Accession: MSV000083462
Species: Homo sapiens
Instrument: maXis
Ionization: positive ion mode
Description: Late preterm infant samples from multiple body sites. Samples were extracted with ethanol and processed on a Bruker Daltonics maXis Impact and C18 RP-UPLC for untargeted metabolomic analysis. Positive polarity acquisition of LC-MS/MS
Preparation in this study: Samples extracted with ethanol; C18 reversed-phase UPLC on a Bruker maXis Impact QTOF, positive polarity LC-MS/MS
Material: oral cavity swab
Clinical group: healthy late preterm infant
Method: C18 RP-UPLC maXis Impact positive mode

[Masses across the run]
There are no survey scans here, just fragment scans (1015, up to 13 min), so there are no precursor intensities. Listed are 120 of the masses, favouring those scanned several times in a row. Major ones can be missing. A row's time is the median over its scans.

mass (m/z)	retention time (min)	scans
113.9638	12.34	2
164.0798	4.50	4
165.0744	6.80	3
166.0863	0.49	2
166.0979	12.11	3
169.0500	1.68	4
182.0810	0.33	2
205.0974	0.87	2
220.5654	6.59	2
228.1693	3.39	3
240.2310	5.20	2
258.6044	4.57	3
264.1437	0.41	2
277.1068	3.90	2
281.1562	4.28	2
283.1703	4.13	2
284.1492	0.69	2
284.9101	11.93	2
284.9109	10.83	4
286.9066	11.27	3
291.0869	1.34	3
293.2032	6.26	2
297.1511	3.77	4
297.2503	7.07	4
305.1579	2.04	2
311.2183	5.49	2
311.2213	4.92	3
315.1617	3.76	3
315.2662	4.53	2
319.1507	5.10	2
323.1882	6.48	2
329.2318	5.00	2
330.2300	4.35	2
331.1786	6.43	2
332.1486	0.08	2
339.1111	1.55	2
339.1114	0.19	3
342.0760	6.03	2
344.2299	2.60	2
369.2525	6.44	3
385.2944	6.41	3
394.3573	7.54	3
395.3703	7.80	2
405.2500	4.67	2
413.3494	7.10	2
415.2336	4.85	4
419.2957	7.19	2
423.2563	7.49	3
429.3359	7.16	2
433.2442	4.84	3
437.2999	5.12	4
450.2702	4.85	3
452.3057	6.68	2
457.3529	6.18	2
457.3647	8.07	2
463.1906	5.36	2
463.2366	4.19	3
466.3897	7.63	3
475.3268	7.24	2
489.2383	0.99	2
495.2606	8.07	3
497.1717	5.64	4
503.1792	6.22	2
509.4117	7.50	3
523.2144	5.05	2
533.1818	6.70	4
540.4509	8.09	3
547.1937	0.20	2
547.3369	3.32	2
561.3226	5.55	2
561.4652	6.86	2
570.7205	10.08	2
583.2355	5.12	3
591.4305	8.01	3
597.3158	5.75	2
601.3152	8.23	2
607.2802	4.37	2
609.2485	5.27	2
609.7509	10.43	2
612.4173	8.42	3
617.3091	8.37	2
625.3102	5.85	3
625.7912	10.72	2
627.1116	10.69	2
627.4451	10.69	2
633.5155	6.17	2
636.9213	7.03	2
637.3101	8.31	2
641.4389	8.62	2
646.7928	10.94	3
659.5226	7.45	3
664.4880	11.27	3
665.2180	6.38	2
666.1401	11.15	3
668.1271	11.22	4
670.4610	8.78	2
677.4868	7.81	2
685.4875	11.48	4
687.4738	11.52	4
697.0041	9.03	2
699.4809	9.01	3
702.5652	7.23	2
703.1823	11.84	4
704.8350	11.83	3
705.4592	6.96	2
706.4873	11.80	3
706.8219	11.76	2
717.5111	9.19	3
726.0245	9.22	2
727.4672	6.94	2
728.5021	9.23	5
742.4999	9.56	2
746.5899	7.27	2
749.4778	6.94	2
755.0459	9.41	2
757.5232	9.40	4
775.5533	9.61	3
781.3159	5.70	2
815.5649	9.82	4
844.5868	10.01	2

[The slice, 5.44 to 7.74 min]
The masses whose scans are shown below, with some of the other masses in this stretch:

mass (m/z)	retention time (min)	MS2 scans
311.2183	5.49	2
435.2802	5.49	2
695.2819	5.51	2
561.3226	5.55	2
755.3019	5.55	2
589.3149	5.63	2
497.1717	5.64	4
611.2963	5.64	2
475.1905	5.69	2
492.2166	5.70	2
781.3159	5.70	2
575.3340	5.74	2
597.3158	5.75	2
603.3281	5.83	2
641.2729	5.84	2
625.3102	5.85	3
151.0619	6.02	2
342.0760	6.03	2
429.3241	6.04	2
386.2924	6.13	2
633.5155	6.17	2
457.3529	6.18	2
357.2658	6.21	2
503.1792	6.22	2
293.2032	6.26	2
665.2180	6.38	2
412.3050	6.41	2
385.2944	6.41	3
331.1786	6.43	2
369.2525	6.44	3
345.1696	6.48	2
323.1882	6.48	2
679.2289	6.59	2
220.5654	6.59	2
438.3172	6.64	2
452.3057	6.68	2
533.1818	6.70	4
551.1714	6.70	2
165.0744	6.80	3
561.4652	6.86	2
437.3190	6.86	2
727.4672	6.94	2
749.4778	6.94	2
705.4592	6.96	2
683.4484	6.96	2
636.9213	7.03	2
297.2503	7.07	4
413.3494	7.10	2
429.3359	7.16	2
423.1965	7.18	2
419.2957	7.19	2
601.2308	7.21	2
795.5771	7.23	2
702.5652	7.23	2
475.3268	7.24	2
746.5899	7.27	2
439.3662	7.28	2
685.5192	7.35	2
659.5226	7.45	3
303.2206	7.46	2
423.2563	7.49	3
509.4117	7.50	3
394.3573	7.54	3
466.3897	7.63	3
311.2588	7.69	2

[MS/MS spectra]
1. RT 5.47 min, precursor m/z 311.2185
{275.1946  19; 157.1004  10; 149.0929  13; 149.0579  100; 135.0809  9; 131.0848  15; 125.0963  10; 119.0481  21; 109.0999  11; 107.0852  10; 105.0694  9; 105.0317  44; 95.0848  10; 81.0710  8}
Small ions: 81.0710 C6H9+.

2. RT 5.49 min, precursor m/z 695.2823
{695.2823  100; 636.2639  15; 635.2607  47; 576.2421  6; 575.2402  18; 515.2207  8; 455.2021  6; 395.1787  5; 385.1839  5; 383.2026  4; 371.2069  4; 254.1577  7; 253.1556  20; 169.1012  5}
Mass differences fit C2H4O2 to 635.2607, C6H12O6 to 515.2207.

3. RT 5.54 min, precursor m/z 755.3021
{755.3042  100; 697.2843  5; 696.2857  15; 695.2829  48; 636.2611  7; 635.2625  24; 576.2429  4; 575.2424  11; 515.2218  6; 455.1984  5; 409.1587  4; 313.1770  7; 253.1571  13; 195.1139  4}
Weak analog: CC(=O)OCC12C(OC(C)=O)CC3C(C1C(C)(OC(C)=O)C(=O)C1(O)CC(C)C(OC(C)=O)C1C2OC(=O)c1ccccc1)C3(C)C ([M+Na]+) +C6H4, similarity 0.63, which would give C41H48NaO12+. Mass differences fit C2H4O2 to 695.2829, C6H12O6 to 575.2424.

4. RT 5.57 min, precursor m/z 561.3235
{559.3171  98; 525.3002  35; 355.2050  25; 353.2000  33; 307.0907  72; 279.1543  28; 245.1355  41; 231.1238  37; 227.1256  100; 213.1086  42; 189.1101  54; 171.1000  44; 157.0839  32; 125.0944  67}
Ion formula probably C28H49O11+. A better scan would help confirm this.

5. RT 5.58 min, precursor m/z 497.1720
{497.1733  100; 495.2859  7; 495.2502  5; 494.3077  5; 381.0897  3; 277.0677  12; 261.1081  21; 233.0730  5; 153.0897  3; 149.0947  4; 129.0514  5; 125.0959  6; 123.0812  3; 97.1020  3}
Small ions: 97.1020 C7H13+.

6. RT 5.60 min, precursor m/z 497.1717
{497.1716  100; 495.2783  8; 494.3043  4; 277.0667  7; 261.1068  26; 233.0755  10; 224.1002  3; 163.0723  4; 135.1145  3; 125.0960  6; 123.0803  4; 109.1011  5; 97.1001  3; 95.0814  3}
Small ions: 97.1001 C7H13+.

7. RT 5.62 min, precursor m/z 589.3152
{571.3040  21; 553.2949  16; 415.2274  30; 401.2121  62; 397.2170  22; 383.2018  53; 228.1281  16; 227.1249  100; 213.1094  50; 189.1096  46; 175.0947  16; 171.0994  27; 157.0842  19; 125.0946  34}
Mass differences fit H2O to 571.3040, 2 H2O to 553.2949.

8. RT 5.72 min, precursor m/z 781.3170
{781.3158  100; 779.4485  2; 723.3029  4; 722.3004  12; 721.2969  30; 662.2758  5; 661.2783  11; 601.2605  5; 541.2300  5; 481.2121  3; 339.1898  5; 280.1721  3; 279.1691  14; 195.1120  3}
Mass differences fit C2H4O2 to 721.2969, C6H12O6 to 601.2605.

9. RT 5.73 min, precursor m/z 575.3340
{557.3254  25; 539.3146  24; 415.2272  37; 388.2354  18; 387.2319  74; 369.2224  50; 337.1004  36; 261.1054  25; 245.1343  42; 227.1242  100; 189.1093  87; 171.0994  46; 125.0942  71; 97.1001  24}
Mass differences fit H2O to 557.3254, 2 H2O to 539.3146. Small ions: 97.1001 C7H13+.

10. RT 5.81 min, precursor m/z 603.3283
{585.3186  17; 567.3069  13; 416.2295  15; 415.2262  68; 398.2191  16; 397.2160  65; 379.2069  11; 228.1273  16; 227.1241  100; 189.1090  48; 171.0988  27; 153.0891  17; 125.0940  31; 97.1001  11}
Ion formula probably C30H49O12+. What was isolated is the M+2 isotope of that ion.

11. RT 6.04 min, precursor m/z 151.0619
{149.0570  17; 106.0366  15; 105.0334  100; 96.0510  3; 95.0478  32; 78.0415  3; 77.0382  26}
Ion C6H7N4O+, likely [M+H]+ of C6H6N4O; structure open. A better scan would help confirm this. Confidence 0.82.

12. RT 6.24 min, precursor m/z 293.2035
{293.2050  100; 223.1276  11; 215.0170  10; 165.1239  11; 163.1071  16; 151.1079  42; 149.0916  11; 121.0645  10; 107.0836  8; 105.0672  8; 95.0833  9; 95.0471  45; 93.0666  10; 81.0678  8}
Small ions: 163.1071 C6H15N2O3+.

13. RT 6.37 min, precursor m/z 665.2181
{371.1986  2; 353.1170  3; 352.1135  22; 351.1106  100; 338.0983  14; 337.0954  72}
Formula candidates: C42H33O8+ 0.15.

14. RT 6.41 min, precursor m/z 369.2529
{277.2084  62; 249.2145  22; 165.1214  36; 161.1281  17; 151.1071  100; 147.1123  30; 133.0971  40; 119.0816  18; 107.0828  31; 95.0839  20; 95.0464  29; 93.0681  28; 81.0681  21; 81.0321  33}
Formula candidates: C16H38N2O5P+ 0.18. Small ions: 151.1071 C5H15N2O3+.

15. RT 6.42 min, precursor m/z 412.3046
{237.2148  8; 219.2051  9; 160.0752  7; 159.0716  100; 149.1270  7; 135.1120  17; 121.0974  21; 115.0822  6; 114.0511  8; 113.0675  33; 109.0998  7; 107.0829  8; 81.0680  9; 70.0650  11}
Small ions: 135.1120 C5H15N2O2+, 70.0650 C4H8N+.

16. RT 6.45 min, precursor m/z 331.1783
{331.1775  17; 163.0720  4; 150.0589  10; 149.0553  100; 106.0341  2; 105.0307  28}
Formula candidates: C15H28N2O4P+ 0.27.

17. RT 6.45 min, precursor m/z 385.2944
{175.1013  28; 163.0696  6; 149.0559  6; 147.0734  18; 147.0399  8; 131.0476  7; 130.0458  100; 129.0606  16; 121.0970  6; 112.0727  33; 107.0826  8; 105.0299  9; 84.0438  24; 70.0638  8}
Small ions: 70.0638 C4H8N+.

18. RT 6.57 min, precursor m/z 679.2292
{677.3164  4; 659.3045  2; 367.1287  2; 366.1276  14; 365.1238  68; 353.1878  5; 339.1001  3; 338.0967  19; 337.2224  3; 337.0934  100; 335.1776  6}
Formula candidates: C32H39O16+ 0.29.

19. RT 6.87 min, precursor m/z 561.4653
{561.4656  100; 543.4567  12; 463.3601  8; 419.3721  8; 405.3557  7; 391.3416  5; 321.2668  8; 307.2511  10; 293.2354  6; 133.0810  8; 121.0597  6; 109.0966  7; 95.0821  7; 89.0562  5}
Mass differences fit H2O to 543.4567.

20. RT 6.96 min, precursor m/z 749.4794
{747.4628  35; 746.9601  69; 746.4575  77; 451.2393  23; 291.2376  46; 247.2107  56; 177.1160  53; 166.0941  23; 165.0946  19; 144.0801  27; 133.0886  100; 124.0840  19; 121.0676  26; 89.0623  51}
Unassigned.

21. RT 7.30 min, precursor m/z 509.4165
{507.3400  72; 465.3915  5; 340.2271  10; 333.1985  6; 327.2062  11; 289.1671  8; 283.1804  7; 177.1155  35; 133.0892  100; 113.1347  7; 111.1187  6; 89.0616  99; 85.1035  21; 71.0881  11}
Small ions: 113.1347 C8H17+, 111.1187 C8H15+, 89.0616 C4H9O2+. Possible markers: 89.0616 (polyethylene glycol unit).

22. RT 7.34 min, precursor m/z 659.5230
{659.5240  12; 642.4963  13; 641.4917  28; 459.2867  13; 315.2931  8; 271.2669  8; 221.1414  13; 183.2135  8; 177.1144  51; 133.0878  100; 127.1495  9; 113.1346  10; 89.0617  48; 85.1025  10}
Ion formula probably C39H72NaO6+. The call may need more than this one scan. Confidence 0.52.
Annotated peaks:
  85.1025: C6H13+
  113.1346: C8H17+
  127.1495: C9H19+
  183.2135: C13H27+
  221.1414: C10H21O5+
  271.2669: C17H35O2+
  315.2931: C19H39O3+
  659.5240: C39H72NaO6+ (precursor)

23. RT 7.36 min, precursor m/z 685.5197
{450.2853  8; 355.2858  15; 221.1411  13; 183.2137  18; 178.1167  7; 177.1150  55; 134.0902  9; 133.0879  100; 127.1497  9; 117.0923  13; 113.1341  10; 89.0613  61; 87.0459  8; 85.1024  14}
Ion C35H73O12+, likely [M+H]+ of C35H72O12; structure open. Confidence 0.89.
Candidates for C35H72O12 [M+H]+, with the chance of each:
  CCCCCCCCCCCCCOCCOCCOCCOCCOCCOCCOCCOCCOCCOCCOCCO, p=0.42
  CC(C)CCCCCCCCCCOCCOCCOCCOCCOCCOCCOCCOCCOCCOCCOCCO, p=0.05
  other, p=0.53
Annotated peaks:
  85.1024: C6H13+
  87.0459: C4H7O2+
  89.0613: C4H9O2+
  113.1341: C8H17+
  117.0923: C6H13O2+
  127.1497: C9H19+
  133.0879: C6H13O3+
  177.1150: C8H17O4+
  183.2137: C13H27+
  221.1411: C10H21O5+
  355.2858: C21H39O4+

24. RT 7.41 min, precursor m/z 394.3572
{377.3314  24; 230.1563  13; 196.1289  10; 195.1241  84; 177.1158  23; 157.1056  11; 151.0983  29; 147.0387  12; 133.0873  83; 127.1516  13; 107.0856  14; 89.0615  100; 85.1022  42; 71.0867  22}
[M+NH4]+ of C21H44O5; a weak lead is 2-[2-[2-(2-tridecoxyethoxy)ethoxy]ethoxy]ethanol, CCCCCCCCCCCCCOCCOCCOCCOCCO or something close to it. Confidence 0.60.
Annotated peaks:
  71.0867: C5H11+
  85.1022: C6H13+
  107.0856: C8H11+
  151.0983: C6H15O4+
  195.1241: C8H19O5+
  377.3314: C21H45O5+ loss of NH3

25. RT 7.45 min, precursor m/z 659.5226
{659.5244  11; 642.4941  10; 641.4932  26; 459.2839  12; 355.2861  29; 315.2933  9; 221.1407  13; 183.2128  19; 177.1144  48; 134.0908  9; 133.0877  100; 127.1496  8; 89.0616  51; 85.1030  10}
Small ions: 127.1496 C9H19+, 89.0616 C4H9O2+, 85.1030 C6H13+. Possible markers: 89.0616 (polyethylene glycol unit).

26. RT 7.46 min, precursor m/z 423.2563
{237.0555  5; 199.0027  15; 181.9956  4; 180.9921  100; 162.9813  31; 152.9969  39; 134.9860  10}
Tentatively dibutyl 2-dibutoxyphosphorylbutanedioate, CCCCOC(=O)CC(C(=O)OCCCC)P(=O)(OCCCC)OCCCC (C20H39O7P, [M+H]+). A better scan would help confirm this. Confidence 0.51.
Candidates for C20H39O7P [M+H]+, with the chance of each:
  dibutyl 2-dibutoxyphosphorylbutanedioate, CCCCOC(=O)CC(C(=O)OCCCC)P(=O)(OCCCC)OCCCC, p=0.51
  other, p=0.49
Annotated peaks:
  134.9860: C3H4O4P+
  152.9969: C3H6O5P+
  162.9813: C4H4O5P+
  180.9921: C4H6O6P+
  237.0555: C8H14O6P+

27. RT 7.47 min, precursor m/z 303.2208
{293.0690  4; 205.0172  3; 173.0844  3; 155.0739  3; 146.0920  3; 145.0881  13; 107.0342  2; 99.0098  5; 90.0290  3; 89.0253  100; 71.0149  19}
Ion C16H31O5+, likely [M+H]+ of C16H30O5; structure open. A better scan would help confirm this. Confidence 0.83.
Candidates for C16H30O5 [M+H]+, with the chance of each:
  dibutyl 2-butoxybutanedioate, CCCCOC(=O)CC(OCCCC)C(=O)OCCCC, p=0.47
  bis(2-methylpropyl) 2-(2-methylpropoxy)butanedioate, CC(C)COC(=O)CC(OCC(C)C)C(=O)OCC(C)C, p=0.08
  other, p=0.45
Annotated peaks:
  71.0149: C3H3O2+
  89.0253: C3H5O3+
  99.0098: C4H3O3+
  145.0881: C7H13O3+

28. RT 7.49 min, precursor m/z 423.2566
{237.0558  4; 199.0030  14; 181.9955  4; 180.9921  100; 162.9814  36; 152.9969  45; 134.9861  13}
Tentatively dibutyl 2-dibutoxyphosphorylbutanedioate, CCCCOC(=O)CC(C(=O)OCCCC)P(=O)(OCCCC)OCCCC (C20H39O7P, [M+H]+). A better scan would help confirm this. Confidence 0.52.
Candidates for C20H39O7P [M+H]+, with the chance of each:
  dibutyl 2-dibutoxyphosphorylbutanedioate, CCCCOC(=O)CC(C(=O)OCCCC)P(=O)(OCCCC)OCCCC, p=0.52
  other, p=0.48
Annotated peaks:
  134.9861: C3H4O4P+
  152.9969: C3H6O5P+
  162.9814: C4H4O5P+
  180.9921: C4H6O6P+
  237.0558: C8H14O6P+

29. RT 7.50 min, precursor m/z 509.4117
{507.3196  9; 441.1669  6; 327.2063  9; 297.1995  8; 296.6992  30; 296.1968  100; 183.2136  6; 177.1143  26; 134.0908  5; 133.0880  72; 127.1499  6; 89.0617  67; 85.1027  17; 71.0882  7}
Ion C27H57O8+, likely [M+H]+ of C27H56O8; structure open. A better scan would help confirm this. Confidence 0.76.
Candidates for C27H56O8 [M+H]+, with the chance of each:
  CCCCCCCCCCCCCOCCOCCOCCOCCOCCOCCOCCO, p=0.09
  CC(C)CCCCCCCCCCOCCOCCOCCOCCOCCOCCOCCO, p=0.07
  other, p=0.84
Annotated peaks:
  85.1027: C6H13+
  127.1499: C9H19+
  183.2136: C13H27+
  327.2063: C14H31O8+

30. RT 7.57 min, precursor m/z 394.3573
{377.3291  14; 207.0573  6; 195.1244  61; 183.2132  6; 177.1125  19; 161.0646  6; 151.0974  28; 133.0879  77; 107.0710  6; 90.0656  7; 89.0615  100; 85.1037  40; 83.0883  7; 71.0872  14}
[M+NH4]+ of C21H44O5; a weak lead is 2-[2-[2-(2-tridecoxyethoxy)ethoxy]ethoxy]ethanol, CCCCCCCCCCCCCOCCOCCOCCOCCO or something close to it. A better scan would help confirm this. Confidence 0.57.
Annotated peaks:
  71.0872: C5H11+
  107.0710: C4H11O3+
  151.0974: C6H15O4+
  183.2132: C13H27+
  195.1244: C8H19O5+
  377.3291: C21H45O5+ loss of NH3

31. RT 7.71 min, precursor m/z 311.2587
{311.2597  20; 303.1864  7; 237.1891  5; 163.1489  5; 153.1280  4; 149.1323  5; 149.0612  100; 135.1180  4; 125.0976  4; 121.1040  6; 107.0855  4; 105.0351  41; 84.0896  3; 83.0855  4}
Formula only (level 4): ion C19H35O3+; adduct uncertain.
Annotated peaks:
  105.0351: C7H5O+
  107.0855: C8H11+
  135.1180: C10H15+
  149.1323: C11H17+
  163.1489: C12H19+
  311.2597: C19H35O3+ (precursor)

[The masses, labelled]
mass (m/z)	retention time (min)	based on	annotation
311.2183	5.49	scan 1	not assigned
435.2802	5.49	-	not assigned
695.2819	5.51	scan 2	not assigned
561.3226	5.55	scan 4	tentatively C28H49O11+
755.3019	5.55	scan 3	not assigned
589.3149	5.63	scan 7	not assigned
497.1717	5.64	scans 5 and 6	not assigned
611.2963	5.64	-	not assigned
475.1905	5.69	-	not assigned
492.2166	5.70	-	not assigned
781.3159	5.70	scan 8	not assigned
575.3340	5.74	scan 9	not assigned
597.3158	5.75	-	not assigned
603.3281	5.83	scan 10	perhaps an isotope peak of C30H49O12+
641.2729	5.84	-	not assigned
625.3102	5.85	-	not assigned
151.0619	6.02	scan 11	probably C6H6N4O [M+H]+
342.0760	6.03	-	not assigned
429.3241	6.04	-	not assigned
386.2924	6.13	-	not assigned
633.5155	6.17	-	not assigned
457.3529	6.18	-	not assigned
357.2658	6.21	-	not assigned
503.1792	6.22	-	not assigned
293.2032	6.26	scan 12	not assigned
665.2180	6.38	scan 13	not assigned
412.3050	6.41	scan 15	not assigned
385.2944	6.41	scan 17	not assigned
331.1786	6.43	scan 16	not assigned
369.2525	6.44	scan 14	not assigned
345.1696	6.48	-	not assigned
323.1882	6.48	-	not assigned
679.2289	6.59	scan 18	not assigned
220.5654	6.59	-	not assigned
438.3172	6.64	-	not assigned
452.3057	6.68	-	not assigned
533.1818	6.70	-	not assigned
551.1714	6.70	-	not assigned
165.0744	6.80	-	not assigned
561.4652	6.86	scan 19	not assigned
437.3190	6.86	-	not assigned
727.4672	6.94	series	probably an ethoxylated polymer, one of a series 44.026 Da apart in neutral mass
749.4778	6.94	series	probably an ethoxylated polymer, one of a series 44.026 Da apart in neutral mass
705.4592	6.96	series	probably an ethoxylated polymer, one of a series 44.026 Da apart in neutral mass
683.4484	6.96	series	probably an ethoxylated polymer, one of a series 44.026 Da apart in neutral mass
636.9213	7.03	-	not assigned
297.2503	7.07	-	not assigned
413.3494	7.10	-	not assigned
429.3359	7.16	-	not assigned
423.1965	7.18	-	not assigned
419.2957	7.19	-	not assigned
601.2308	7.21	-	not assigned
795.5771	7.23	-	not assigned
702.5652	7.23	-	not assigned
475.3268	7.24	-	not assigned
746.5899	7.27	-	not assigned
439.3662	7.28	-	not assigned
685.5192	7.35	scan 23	probably C35H72O12 [M+H]+
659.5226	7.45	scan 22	tentatively C39H72NaO6+
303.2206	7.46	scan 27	probably C16H30O5 [M+H]+
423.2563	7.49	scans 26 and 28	tentatively dibutyl 2-dibutoxyphosphorylbutanedioate, C20H39O7P [M+H]+, usually a lab contaminant
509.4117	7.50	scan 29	probably C27H56O8 [M+H]+
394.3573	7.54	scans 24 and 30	tentatively 2-[2-[2-(2-tridecoxyethoxy)ethoxy]ethoxy]ethanol or an isomer, C21H44O5 [M+NH4]+, usually a lab contaminant
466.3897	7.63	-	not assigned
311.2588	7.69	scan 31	C19H35O3+